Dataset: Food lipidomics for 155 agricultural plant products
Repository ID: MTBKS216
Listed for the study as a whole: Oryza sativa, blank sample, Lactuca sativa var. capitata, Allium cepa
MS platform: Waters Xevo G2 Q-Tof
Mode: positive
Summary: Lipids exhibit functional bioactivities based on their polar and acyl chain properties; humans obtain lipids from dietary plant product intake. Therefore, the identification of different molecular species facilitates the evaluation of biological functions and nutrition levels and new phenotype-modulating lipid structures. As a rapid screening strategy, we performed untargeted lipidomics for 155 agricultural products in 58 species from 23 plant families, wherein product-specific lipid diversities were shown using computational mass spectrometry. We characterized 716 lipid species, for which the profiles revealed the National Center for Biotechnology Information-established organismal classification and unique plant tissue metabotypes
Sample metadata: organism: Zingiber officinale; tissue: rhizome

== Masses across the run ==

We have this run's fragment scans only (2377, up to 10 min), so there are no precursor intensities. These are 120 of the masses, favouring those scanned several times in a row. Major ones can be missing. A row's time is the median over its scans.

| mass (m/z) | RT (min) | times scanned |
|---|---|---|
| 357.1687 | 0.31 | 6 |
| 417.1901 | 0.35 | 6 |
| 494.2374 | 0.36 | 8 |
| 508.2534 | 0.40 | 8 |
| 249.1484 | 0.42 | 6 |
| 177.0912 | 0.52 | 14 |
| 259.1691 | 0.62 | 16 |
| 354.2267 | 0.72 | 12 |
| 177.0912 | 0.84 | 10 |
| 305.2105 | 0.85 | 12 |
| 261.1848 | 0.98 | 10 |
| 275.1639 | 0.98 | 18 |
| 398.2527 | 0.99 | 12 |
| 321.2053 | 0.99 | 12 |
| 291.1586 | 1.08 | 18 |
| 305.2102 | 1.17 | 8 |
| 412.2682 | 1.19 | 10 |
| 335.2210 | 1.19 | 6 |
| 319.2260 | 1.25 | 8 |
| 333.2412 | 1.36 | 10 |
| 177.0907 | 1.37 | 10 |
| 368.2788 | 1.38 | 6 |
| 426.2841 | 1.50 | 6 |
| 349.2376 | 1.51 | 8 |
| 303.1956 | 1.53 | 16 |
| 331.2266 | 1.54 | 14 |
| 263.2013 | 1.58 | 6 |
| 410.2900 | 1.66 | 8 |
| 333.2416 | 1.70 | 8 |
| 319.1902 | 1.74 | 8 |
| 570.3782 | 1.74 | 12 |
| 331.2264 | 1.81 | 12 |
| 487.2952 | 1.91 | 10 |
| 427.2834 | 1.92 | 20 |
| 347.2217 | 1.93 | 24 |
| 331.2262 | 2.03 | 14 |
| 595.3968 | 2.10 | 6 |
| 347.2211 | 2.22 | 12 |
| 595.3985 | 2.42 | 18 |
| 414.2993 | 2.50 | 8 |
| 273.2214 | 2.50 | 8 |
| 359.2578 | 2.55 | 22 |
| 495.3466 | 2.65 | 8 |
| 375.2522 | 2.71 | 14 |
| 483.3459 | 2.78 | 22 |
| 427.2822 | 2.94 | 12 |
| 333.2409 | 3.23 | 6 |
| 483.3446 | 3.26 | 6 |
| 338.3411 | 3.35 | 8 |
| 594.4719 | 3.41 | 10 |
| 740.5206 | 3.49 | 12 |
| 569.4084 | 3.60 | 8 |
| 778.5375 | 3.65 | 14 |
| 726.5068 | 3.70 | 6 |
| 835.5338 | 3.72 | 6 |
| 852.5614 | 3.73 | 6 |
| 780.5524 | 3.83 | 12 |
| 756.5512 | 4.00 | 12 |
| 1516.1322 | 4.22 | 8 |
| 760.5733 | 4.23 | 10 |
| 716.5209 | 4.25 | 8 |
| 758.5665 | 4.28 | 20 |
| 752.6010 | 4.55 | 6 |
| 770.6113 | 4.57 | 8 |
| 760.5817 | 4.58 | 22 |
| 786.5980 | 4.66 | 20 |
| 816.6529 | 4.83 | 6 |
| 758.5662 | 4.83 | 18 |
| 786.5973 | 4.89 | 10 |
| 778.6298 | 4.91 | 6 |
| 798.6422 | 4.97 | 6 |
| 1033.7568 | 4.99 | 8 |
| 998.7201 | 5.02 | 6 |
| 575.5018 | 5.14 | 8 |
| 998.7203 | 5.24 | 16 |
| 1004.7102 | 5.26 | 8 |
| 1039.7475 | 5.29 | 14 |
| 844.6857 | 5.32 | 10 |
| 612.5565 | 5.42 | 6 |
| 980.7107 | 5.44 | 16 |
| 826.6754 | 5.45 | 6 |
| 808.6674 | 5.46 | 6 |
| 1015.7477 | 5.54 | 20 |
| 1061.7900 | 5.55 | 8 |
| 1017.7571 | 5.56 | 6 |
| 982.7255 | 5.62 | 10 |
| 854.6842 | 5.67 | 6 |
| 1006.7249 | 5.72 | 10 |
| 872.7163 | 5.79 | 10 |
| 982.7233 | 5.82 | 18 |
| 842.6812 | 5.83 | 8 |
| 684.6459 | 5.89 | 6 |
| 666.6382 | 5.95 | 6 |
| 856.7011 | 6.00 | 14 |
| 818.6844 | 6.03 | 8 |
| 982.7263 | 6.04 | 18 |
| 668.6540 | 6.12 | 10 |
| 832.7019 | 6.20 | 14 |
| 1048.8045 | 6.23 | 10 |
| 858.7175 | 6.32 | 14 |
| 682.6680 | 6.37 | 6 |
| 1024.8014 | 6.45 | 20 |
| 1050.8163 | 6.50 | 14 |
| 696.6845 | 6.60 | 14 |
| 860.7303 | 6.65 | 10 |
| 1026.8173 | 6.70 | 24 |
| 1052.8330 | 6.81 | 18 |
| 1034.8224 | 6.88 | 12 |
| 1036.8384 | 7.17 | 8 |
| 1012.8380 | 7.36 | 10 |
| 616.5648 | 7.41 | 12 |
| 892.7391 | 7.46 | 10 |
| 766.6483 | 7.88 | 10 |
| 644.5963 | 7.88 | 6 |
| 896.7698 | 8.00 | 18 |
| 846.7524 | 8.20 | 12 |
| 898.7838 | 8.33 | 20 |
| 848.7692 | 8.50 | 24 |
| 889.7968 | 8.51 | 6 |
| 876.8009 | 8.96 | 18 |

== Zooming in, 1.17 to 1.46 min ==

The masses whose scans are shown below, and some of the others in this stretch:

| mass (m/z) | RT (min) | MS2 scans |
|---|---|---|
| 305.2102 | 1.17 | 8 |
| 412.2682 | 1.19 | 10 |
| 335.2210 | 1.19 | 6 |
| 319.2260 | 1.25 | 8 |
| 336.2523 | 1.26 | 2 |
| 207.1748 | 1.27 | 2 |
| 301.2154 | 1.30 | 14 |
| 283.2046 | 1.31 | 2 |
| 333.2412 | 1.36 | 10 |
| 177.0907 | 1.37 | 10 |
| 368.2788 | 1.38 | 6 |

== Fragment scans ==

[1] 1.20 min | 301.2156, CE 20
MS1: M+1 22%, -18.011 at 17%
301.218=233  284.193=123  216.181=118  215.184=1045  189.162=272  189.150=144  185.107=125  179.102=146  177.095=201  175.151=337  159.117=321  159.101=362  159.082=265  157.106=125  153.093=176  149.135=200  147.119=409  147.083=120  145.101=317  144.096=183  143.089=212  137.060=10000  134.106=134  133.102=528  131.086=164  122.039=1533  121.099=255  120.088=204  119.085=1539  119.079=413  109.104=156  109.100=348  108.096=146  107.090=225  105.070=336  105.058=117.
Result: Composition C20H29O2+; not identified further.
Peak assignments: 301.218 precursor; 137.060 C8H9O2+ loss of C12H20; 133.102 C10H13+ loss of C10H16O2; 119.085 C9H11+ loss of C11H18O2

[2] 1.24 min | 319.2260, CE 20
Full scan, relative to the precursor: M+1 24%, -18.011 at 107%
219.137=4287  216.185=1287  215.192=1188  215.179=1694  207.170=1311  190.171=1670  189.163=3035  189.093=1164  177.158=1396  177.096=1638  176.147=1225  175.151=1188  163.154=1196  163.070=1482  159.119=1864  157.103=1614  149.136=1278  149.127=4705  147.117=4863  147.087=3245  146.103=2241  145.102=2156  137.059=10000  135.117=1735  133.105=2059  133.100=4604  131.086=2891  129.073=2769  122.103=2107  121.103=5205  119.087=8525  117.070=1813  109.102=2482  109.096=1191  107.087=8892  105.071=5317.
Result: Composition C20H31O3+; not identified further.
Peak assignments: 219.137 C14H19O2+ loss of C6H12O; 215.179 C16H23+ loss of C4H8O3; 189.163 C14H21+ loss of C6H10O3; 147.117 C11H15+ loss of C9H16O3; 145.102 C11H13+ loss of C9H18O3; 137.059 C8H9O2+ loss of C12H22O; 135.117 C10H15+ loss of C10H16O3; 133.100 C10H13+ loss of C10H18O3; 131.086 C10H11+ loss of C10H20O3; 119.087 C9H11+; 117.070 C9H9+; 109.102 C8H13+; 105.071 C8H9+

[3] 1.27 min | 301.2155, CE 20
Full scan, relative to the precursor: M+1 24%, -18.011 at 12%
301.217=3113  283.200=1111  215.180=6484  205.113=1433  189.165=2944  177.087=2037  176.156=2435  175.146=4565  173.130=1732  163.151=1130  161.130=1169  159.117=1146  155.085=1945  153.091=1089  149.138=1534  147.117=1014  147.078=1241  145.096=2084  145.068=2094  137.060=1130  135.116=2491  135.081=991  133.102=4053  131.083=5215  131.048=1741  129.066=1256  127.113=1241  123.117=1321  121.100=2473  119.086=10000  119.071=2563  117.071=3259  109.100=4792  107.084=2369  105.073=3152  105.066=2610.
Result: Composition C20H29O2+; not identified further.
Peak assignments: 301.217 precursor; 215.180 C16H23+ loss of C4H6O2; 189.165 C14H21+ loss of C6H8O2; 175.146 C13H19+ loss of C7H10O2; 159.117 C12H15+ loss of C8H14O2; 155.085 C12H11+ loss of C8H18O2; 153.091 C9H13O2+ loss of C11H16; 147.117 C11H15+ loss of C9H14O2; 137.060 C8H9O2+ loss of C12H20; 135.116 C10H15+ loss of C10H14O2; 135.081 C9H11O+ loss of C11H18O; 133.102 C10H13+ loss of C10H16O2; 131.048 C9H7O+ loss of C11H22O; 127.113 C8H15O+ loss of C12H14O; 123.117 C9H15+ loss of C11H14O2; 121.100 C9H13+ loss of C11H16O2; 119.086 C9H11+ loss of C11H18O2; 117.071 C9H9+ loss of C11H20O2; 109.100 C8H13+ loss of C12H16O2; 107.084 C8H11+ loss of C12H18O2

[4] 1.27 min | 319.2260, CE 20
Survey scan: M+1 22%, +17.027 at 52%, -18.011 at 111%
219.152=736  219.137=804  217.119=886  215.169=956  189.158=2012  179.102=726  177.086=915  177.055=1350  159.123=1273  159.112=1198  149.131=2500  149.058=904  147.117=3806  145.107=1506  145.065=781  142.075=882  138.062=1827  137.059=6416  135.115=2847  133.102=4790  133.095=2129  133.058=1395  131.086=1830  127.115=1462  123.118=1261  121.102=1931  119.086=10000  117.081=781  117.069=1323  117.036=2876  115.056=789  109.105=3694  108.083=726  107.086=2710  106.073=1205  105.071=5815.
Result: Composition C20H31O3+; not identified further.
Peak assignments: 219.137 C14H19O2+ loss of C6H12O; 177.055 C10H9O3+ loss of C10H22; 149.131 C11H17+ loss of C9H14O3; 147.117 C11H15+ loss of C9H16O3; 145.065 C10H9O+ loss of C10H22O2; 137.059 C8H9O2+ loss of C12H22O; 133.102 C10H13+ loss of C10H18O3; 131.086 C10H11+ loss of C10H20O3; 123.118 C9H15+ loss of C11H16O3; 121.102 C9H13+ loss of C11H18O3; 119.086 C9H11+; 117.069 C9H9+; 107.086 C8H11+; 105.071 C8H9+

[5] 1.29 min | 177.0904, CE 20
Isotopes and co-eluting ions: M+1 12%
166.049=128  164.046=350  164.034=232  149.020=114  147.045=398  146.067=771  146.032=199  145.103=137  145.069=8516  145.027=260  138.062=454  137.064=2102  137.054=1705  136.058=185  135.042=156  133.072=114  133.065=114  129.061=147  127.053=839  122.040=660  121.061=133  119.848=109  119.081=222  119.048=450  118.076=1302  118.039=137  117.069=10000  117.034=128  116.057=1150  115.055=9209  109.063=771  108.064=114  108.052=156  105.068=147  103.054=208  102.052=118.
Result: Composition C11H13O2+; not identified further. May be an in-source fragment.
Peak assignments: 127.053 C10H7+; 119.048 C8H7O+ loss of C3H6O; 117.069 C9H9+ loss of C2H4O2; 115.055 C9H7+ loss of C2H6O2

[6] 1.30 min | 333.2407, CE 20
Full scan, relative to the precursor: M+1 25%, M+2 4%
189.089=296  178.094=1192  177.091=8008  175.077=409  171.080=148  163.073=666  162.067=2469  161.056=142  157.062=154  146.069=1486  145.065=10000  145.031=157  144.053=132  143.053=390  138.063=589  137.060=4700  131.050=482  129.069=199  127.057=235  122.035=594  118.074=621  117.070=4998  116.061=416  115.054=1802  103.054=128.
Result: Composition C21H33O3+; not identified further. Likely class: Phenols.
Peak assignments: 177.091 C11H13O2+ loss of C10H20O; 175.077 C11H11O2+ loss of C10H22O; 145.065 C10H9O+ loss of C11H24O2; 137.060 C8H9O2+ loss of C13H24O; 131.050 C9H7O+; 117.070 C9H9+; 115.054 C9H7+

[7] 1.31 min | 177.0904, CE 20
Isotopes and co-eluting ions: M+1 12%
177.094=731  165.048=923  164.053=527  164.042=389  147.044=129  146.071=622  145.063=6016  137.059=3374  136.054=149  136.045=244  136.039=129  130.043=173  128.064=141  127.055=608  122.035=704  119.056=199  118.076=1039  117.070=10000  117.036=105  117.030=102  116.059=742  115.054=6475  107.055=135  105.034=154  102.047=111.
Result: Composition C11H13O2+; not identified further.
Peak assignments: 145.063 C10H9O+ loss of CH4O; 137.059 C8H9O2+ loss of C3H4; 127.055 C10H7+; 117.070 C9H9+ loss of C2H4O2; 115.054 C9H7+ loss of C2H6O2

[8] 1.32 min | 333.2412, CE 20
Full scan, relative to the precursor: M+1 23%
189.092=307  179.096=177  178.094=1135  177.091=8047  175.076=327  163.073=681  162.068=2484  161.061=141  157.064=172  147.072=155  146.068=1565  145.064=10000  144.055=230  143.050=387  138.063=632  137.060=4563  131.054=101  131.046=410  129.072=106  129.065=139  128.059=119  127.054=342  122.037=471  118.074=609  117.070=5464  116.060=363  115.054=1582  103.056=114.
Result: Composition C21H33O3+; not identified further.
Peak assignments: 177.091 C11H13O2+ loss of C10H20O; 145.064 C10H9O+ loss of C11H24O2; 137.060 C8H9O2+ loss of C13H24O; 117.070 C9H9+; 115.054 C9H7+

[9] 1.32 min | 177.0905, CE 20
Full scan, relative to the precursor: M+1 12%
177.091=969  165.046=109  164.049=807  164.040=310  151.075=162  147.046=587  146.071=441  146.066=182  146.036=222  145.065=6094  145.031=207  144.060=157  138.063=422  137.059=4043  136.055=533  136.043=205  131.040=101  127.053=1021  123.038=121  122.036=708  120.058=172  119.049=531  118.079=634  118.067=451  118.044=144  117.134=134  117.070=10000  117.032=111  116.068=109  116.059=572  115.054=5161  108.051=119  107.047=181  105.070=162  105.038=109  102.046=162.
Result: Composition C11H13O2+; not identified further.
Peak assignments: 177.091 precursor; 145.065 C10H9O+ loss of CH4O; 137.059 C8H9O2+ loss of C3H4; 127.053 C10H7+; 119.049 C8H7O+ loss of C3H6O; 117.070 C9H9+ loss of C2H4O2; 115.054 C9H7+ loss of C2H6O2
Chance of each structure for C11H12O2 [M+H]+: 4-buta-1,3-dienyl-2-methoxyphenol, C=CC=Cc1ccc(O)c(OC)c1 (0.11); something else (0.89)

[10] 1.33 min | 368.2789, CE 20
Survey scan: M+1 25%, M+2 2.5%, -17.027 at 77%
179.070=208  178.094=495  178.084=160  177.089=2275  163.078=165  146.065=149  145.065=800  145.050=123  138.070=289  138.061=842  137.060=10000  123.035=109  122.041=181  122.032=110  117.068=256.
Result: Composition C21H38NO4+; not identified further. Another ion of the same compound would help confirm this.
Peak assignments: 145.065 C10H9O+; 137.060 C8H9O2+

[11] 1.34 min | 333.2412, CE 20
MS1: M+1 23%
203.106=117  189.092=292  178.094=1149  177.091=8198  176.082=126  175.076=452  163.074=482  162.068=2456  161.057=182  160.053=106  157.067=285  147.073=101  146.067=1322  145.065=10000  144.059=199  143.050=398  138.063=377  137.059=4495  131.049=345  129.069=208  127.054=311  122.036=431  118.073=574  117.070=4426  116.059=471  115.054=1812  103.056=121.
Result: Composition C21H33O3+; not identified further.
Peak assignments: 177.091 C11H13O2+ loss of C10H20O; 175.076 C11H11O2+ loss of C10H22O; 163.074 C10H11O2+ loss of C11H22O; 145.065 C10H9O+ loss of C11H24O2; 137.059 C8H9O2+ loss of C13H24O; 117.070 C9H9+; 115.054 C9H7+

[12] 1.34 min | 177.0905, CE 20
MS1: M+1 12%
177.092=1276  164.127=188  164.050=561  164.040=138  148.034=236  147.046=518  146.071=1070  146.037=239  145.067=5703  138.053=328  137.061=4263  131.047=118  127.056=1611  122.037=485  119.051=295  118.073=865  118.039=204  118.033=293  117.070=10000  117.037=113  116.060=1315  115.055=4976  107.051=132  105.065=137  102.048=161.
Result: Composition C11H13O2+; not identified further.
Peak assignments: 177.092 precursor; 137.061 C8H9O2+ loss of C3H4; 117.070 C9H9+ loss of C2H4O2; 115.055 C9H7+ loss of C2H6O2
Chance of each structure for C11H12O2 [M+H]+: 4-buta-1,3-dienyl-2-methoxyphenol, C=CC=Cc1ccc(O)c(OC)c1 (0.11); something else (0.89)

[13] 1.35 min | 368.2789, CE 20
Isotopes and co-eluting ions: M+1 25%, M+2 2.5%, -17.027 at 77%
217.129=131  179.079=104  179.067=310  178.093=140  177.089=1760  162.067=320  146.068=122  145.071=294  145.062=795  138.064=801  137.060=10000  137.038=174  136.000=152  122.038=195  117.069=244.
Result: 10-Gingerol, C21H34O4, [M+NH4]+, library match (level 2). SMILES CCCCCCCCCC(O)CC(=O)CCc1ccc(O)c(OC)c1 Branching and double-bond position are not determined by this spectrum. (Benzenoids / Phenols).
Peak assignments: 177.089 C11H13O2+; 137.060 C8H9O2+; 117.069 C9H9+

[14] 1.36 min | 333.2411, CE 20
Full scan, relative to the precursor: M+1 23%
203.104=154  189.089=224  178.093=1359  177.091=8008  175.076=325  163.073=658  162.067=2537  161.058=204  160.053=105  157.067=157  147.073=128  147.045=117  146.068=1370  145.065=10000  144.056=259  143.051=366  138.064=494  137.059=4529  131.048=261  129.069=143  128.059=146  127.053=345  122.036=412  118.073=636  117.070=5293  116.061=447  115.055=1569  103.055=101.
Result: Elutes with scan 13, and the two masses fit one molecule, C21H34O4, as [M+NH4]+ there and [M+H-H2O]+ here. So this ion is probably C21H33O3+.
Peak assignments: 177.091 C11H13O2+ loss of C10H20O; 145.065 C10H9O+ loss of C11H24O2; 137.059 C8H9O2+ loss of C13H24O; 117.070 C9H9+; 115.055 C9H7+

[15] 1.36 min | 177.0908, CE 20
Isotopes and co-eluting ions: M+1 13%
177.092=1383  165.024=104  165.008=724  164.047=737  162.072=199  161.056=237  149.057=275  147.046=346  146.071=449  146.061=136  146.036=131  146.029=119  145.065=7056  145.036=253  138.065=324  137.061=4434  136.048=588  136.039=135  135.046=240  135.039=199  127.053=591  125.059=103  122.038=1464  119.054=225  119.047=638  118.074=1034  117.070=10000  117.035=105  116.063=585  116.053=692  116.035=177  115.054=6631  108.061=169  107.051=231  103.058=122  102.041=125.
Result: Composition C11H13O2+; not identified further.
Peak assignments: 177.092 precursor; 145.065 C10H9O+ loss of CH4O; 137.061 C8H9O2+ loss of C3H4; 127.053 C10H7+; 117.070 C9H9+ loss of C2H4O2; 115.054 C9H7+ loss of C2H6O2

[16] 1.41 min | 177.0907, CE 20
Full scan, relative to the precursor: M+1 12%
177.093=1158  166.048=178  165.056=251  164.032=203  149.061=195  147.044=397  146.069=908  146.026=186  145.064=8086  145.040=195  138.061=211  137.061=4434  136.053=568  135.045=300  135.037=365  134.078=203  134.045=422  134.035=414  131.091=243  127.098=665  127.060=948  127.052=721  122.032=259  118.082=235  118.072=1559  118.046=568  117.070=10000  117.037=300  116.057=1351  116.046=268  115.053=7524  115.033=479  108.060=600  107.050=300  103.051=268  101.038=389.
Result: Composition C11H13O2+; not identified further. May be an in-source fragment.
Peak assignments: 145.064 C10H9O+ loss of CH4O; 137.061 C8H9O2+ loss of C3H4; 117.070 C9H9+ loss of C2H4O2; 115.053 C9H7+ loss of C2H6O2

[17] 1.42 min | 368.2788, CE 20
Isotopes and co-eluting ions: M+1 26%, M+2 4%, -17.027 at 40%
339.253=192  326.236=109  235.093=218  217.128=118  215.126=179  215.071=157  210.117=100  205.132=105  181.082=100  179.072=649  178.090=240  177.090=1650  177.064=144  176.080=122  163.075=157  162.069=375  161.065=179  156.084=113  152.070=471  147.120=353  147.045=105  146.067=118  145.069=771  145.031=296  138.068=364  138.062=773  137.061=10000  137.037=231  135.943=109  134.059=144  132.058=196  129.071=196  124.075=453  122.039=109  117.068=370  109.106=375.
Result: Formula C21H34O4, ion [M+NH4]+. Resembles 10-Gingerol (CCCCCCCCCC(O)CC(=O)CCc1ccc(O)c(OC)c1) but not peak for peak; possibly an isomer. Chain isomers are possible. Class: Benzenoids > Phenols.
Peak assignments: 177.090 C11H13O2+; 137.061 C8H9O2+

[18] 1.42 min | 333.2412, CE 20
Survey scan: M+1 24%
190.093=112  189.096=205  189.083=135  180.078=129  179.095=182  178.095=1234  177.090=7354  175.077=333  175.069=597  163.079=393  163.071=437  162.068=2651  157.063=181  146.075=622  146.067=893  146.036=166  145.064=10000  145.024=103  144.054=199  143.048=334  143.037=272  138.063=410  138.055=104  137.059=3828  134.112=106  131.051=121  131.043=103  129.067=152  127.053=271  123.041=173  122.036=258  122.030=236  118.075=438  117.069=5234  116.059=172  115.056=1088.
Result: Appears at about the same time as scan 13, and together they fit one molecule, C21H34O4, as [M+NH4]+ there and [M+H-H2O]+ here. That would make the ion C21H33O3+.
Peak assignments: 177.090 C11H13O2+ loss of C10H20O; 145.064 C10H9O+ loss of C11H24O2; 137.059 C8H9O2+ loss of C13H24O; 117.069 C9H9+

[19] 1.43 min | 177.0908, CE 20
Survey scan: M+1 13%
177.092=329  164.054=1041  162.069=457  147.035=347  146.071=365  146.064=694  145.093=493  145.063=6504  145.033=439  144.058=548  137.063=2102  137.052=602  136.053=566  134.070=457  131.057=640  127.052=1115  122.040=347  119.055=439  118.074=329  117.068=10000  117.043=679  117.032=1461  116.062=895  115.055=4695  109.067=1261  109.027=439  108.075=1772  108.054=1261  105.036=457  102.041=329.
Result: Composition C11H13O2+; not identified further. May be an in-source fragment.
Peak assignments: 177.092 precursor; 145.063 C10H9O+ loss of CH4O; 117.068 C9H9+ loss of C2H4O2; 117.032 C8H5O+ loss of C3H8O; 115.055 C9H7+ loss of C2H6O2

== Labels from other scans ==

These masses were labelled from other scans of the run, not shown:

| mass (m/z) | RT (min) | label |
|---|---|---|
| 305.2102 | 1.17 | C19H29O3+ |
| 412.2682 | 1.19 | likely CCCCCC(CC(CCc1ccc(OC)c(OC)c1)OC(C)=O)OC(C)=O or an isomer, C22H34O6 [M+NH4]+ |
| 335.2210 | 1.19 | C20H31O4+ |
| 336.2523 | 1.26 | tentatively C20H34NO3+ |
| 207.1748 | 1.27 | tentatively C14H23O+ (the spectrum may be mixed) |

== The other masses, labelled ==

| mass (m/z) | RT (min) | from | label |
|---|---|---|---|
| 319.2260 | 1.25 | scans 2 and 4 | C20H31O3+ |
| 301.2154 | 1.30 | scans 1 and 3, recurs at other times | C20H29O2+ (perhaps background, or a peak's tail) |
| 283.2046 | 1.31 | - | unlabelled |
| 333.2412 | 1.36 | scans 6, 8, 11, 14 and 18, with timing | probably [M+H-H2O]+ of the molecule that gives 368.2788 (putatively 10-Gingerol or an isomer) |
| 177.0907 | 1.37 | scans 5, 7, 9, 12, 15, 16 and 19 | probably C11H13O2+ |
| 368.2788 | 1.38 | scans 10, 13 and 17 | putatively 10-Gingerol or an isomer, C21H34O4 [M+NH4]+ |

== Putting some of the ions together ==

- At 1.38 min, 2 masses probably come from one molecule, putatively 10-Gingerol or an isomer (C21H34O4): 368.2788 [M+NH4]+ and 333.2412 [M+H-H2O]+.